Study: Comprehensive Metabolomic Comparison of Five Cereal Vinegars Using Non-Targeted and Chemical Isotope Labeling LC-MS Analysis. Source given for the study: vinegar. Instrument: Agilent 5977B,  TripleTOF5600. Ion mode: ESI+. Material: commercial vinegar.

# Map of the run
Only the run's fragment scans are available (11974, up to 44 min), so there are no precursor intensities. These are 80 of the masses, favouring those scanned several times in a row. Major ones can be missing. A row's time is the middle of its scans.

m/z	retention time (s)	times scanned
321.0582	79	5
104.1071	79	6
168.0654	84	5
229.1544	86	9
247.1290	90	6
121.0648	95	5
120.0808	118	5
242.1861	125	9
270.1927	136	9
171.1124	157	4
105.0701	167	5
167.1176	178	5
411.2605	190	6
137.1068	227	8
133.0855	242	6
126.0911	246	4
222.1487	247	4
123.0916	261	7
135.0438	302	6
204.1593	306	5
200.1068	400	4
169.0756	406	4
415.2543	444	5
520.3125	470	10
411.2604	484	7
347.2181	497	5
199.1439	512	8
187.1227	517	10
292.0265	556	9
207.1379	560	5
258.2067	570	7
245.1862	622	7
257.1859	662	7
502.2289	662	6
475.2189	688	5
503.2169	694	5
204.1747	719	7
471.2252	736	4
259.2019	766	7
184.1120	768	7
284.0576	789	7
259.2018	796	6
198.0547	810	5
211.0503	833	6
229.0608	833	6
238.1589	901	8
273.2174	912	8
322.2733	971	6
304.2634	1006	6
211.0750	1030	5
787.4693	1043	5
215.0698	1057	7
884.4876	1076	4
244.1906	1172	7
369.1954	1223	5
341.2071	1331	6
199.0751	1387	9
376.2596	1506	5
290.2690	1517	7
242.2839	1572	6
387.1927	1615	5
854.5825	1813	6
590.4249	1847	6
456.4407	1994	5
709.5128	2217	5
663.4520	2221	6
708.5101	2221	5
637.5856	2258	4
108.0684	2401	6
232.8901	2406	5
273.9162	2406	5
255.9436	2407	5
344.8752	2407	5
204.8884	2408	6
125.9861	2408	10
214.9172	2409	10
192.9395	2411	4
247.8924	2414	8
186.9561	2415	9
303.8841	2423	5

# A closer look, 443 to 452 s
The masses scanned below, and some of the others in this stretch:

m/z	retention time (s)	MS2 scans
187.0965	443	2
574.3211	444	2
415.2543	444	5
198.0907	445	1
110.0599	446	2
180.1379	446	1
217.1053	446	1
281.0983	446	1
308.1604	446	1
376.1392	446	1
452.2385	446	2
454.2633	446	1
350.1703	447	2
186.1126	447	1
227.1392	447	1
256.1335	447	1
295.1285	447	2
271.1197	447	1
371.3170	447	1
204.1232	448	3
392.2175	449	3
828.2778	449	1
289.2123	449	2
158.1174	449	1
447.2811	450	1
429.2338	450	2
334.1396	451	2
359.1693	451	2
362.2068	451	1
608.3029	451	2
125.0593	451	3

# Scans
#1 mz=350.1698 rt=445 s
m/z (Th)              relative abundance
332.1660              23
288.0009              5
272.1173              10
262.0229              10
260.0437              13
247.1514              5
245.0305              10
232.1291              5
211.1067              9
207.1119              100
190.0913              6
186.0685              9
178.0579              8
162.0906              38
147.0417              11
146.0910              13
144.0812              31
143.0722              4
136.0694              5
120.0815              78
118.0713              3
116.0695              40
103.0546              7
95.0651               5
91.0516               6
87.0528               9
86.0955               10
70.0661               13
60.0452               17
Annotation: Likely Ser-Phe-Pro, NC(CO)C(=O)NC(Cc1ccccc1)C(=O)N1CCCC1C(=O)O or a close isomer (C17H23N3O5, [M+H]+).
Peaks:
60.0452 C2H6NO+
70.0661 C4H8N+
86.0955 C5H12N+
103.0546 C8H7+
120.0815 C8H10N+
144.0812 C10H10N+
162.0906 C10H12NO+ loss of C7H12N2O4
207.1119 C11H15N2O2+ loss of C6H9NO3
211.1067 C10H15N2O3+ loss of C7H9NO2
232.1291 C9H18N3O4+ loss of C8H6O
272.1173 C15H16N2O3+•

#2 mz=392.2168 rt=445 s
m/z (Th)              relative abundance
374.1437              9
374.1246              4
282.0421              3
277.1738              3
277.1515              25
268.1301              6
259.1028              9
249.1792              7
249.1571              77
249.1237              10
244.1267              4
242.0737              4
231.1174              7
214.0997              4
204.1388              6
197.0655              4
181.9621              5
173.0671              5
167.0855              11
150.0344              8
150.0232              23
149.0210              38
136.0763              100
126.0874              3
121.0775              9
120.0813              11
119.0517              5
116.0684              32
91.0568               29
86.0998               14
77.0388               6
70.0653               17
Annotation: Likely formula C20H29N3O5 ([M+H]+, ion C20H30N3O5+).
Possible structures for C20H29N3O5 [M+H]+ (probability):
Tyr-Leu-Pro, CC(C)CC(NC(=O)C(N)Cc1ccc(O)cc1)C(=O)N1CCCC1C(=O)O (0.19)
Ile-Tyr-Pro, CCC(C)C(N)C(=O)NC(Cc1ccc(O)cc1)C(=O)N1CCCC1C(=O)O (0.12)
Leu-Tyr-Pro, CC(C)CC(N)C(=O)NC(Cc1ccc(O)cc1)C(=O)N1CCCC1C(=O)O (0.12)
Tyr-Ile-Pro, CCC(C)C(NC(=O)C(N)Cc1ccc(O)cc1)C(=O)N1CCCC1C(=O)O (0.11)
other (0.46)
Peaks:
70.0653 C4H8N+
77.0388 C6H5+
120.0813 C8H10N+
136.0763 C8H10NO+
167.0855 C13H11+
204.1388 C13H18NO+ loss of C7H12N2O4
231.1174 C18H15+
249.1237 C13H17N2O3+ loss of C7H13NO2
268.1301 C12H18N3O4+ loss of C8H12O

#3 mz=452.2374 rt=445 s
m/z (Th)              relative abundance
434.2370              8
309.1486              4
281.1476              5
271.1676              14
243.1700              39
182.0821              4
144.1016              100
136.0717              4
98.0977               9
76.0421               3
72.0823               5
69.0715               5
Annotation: Likely formula C22H33N3O7 ([M+H]+, ion C22H34N3O7+).
Peaks:
136.0717 C3H10N3O3+
144.1016 C7H14NO2+
243.1700 C12H23N2O3+

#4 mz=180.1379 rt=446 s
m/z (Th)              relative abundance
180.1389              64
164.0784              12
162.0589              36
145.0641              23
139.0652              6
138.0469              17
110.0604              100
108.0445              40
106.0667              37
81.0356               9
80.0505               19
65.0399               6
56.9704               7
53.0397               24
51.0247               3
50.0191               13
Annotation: Ion formula probably C11H18NO+.
Peaks:
53.0397 C4H5+ loss of C7H13NO
80.0505 C5H6N+ loss of C6H12O
108.0445 C6H6NO+ loss of C5H12
110.0604 C6H8NO+ loss of C5H10
180.1389 precursor

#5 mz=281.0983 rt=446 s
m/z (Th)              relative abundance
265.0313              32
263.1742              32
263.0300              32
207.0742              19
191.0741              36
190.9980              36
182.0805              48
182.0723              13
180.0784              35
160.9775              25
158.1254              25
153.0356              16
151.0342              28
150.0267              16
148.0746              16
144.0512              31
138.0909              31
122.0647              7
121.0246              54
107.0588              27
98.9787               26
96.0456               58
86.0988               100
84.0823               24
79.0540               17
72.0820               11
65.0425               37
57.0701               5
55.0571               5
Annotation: By mass alone: 96.0456 C5H6NO+, 79.0540 C6H7+, 72.0820 C4H10N+.

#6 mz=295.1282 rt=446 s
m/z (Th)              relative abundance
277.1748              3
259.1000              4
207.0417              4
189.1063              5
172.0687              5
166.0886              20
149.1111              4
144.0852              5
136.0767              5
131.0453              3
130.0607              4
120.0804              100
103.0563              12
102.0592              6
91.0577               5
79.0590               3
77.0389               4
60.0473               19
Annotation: Likely formula C14H18N2O5 ([M+H]+, ion C14H19N2O5+). Likely class: Carboxylic acids and derivatives.
Possible structures for C14H18N2O5 [M+H]+ (probability):
Glutamylphenylalanine, NC(CCC(=O)NC(Cc1ccccc1)C(=O)O)C(=O)O (0.23)
CC(=O)NC(CO)C(=O)NC(Cc1ccccc1)C(=O)O (0.13)
other (0.64)
Peaks:
120.0804 C8H10N+ loss of C6H9NO5
136.0767 C8H10NO+ loss of C6H9NO4
207.0417 C9H7N2O4+ loss of C5H12O

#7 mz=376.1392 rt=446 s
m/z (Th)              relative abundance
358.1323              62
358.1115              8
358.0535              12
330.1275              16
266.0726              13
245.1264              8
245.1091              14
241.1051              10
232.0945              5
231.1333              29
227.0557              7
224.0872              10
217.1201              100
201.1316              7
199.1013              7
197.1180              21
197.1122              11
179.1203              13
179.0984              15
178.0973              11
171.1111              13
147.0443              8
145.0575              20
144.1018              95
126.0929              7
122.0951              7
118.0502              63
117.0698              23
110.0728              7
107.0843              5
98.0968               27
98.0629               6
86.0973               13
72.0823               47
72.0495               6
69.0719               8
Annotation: By mass alone: 118.0502 C4H8NO3+, 117.0698 C9H9+, 98.0968 C6H12N+, 86.0973 C5H12N+.

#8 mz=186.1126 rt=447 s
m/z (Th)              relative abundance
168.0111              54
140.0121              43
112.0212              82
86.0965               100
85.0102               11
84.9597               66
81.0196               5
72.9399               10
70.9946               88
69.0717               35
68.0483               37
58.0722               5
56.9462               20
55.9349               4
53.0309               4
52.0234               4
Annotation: Ion formula probably C9H16NO3+. Some main peaks are unassigned, so the spectrum may be mixed.

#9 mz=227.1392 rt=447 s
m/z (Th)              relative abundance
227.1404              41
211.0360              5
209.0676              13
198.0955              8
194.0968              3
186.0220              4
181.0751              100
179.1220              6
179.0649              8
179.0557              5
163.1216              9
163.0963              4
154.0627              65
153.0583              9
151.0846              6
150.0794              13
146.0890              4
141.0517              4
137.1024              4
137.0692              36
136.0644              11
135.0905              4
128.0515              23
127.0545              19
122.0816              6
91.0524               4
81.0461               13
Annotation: Ion formula probably C11H19N2O3+. The call may need more than this one scan.

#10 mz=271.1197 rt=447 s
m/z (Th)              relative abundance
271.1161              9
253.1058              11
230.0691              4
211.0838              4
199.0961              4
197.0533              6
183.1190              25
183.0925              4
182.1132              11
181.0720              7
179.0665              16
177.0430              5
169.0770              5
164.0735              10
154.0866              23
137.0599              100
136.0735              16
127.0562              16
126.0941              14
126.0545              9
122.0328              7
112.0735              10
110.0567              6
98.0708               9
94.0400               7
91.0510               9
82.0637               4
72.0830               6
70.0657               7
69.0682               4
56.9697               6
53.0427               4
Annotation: By mass alone: 98.0708 C4H8N3+, 70.0657 C4H8N+. Ranked ion formulas (unconfirmed): C14H15N4O2+, score 0.11.

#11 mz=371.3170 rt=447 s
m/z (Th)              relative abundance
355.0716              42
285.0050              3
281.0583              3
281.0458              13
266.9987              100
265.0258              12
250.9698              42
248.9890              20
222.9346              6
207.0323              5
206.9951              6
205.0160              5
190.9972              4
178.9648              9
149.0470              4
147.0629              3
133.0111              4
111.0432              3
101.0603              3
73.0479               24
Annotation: Reads as siloxane background ion.

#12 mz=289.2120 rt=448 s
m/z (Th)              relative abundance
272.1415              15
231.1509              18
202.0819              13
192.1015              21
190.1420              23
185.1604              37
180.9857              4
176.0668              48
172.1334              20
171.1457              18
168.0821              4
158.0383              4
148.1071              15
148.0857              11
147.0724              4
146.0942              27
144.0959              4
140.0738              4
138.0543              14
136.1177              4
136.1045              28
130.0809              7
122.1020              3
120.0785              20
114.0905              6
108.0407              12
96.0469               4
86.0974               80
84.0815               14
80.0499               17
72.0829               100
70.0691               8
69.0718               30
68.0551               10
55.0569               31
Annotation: Ion formula probably C14H29N2O4+.

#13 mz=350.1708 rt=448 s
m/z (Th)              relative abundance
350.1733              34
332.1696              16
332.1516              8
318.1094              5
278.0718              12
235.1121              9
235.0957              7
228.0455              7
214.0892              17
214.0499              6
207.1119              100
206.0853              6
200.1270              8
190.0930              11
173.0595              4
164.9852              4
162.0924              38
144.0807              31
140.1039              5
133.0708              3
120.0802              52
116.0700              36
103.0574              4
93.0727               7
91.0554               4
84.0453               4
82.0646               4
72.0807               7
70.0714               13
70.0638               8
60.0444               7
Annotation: Tentatively Ser-Phe-Pro, NC(CO)C(=O)NC(Cc1ccccc1)C(=O)N1CCCC1C(=O)O or a related isomer (C17H23N3O5, [M+H]+).
Possible structures for C17H23N3O5 [M+H]+ (probability):
Ser-Phe-Pro, NC(CO)C(=O)NC(Cc1ccccc1)C(=O)N1CCCC1C(=O)O (0.27)
other (0.73)
Peaks:
60.0444 C2H6NO+
72.0807 C4H10N+
91.0554 C7H7+
116.0700 C5H10NO2+
120.0802 C8H10N+
144.0807 C10H10N+
162.0924 C10H12NO+ loss of C7H12N2O4
200.1270 C10H18NO3+ loss of C7H6N2O2
207.1119 C11H15N2O2+ loss of C6H9NO3
350.1733 precursor

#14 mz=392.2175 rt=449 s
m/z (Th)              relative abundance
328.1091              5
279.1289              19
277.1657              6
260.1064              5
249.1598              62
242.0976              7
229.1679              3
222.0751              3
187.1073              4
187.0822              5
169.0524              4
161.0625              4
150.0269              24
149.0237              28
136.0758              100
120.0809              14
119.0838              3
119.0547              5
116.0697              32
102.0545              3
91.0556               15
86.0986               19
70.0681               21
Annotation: Likely formula C20H29N3O5 ([M+H]+, ion C20H30N3O5+).
Possible structures for C20H29N3O5 [M+H]+ (probability):
Leu-Tyr-Pro, CC(C)CC(N)C(=O)NC(Cc1ccc(O)cc1)C(=O)N1CCCC1C(=O)O (0.20)
Ile-Tyr-Pro, CCC(C)C(N)C(=O)NC(Cc1ccc(O)cc1)C(=O)N1CCCC1C(=O)O (0.11)
other (0.69)
Peaks:
116.0697 C5H10NO2+
120.0809 C8H10N+
136.0758 C8H10NO+
149.0237 C8H5O3+
187.1073 C8H15N2O3+
249.1598 C14H21N2O2+ loss of C6H9NO3
260.1064 C18H14NO+

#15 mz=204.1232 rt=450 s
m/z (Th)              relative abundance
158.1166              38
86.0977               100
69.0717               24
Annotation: Ion formula probably C9H18NO4+. The call may need more than this one scan.
Peaks:
86.0977 C5H12N+ loss of C4H6O4

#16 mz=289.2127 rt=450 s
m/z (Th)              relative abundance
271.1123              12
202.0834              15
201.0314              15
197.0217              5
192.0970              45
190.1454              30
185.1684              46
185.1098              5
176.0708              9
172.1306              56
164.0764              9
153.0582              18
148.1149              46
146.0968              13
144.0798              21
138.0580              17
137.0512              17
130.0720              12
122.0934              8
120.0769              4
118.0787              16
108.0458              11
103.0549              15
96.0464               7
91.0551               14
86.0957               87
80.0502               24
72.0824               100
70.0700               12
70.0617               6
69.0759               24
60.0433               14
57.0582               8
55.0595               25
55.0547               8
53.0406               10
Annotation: Ion formula probably C14H29N2O4+. Some main peaks are unassigned, so the spectrum may be mixed.

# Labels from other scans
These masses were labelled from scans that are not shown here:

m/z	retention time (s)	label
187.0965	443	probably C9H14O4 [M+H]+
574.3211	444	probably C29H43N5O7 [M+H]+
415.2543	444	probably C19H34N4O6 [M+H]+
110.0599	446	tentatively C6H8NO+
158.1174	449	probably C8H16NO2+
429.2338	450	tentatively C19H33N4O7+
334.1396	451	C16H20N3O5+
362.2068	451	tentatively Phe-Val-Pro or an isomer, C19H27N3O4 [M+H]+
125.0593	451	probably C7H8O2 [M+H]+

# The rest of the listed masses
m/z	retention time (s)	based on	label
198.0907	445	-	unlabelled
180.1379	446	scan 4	tentatively C11H18NO+
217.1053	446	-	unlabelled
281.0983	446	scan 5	unlabelled
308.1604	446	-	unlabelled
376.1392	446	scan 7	unlabelled
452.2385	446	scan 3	probably C22H33N3O7 [M+H]+
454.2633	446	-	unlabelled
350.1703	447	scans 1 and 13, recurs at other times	likely Ser-Phe-Pro or an isomer, C17H23N3O5 [M+H]+ (perhaps background, or a peak's tail)
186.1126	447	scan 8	tentatively C9H16NO3+ (the spectrum may be mixed)
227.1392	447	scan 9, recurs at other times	tentatively C11H19N2O3+ (perhaps background, or a peak's tail)
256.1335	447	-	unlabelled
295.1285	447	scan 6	probably C14H18N2O5 [M+H]+
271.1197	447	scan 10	unlabelled
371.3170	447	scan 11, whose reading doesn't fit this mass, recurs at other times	unlabelled (perhaps background, or a peak's tail)
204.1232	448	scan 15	tentatively C9H18NO4+
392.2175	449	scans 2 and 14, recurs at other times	probably C20H29N3O5 [M+H]+ (perhaps background, or a peak's tail)
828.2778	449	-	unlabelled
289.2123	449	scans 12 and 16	tentatively C14H29N2O4+
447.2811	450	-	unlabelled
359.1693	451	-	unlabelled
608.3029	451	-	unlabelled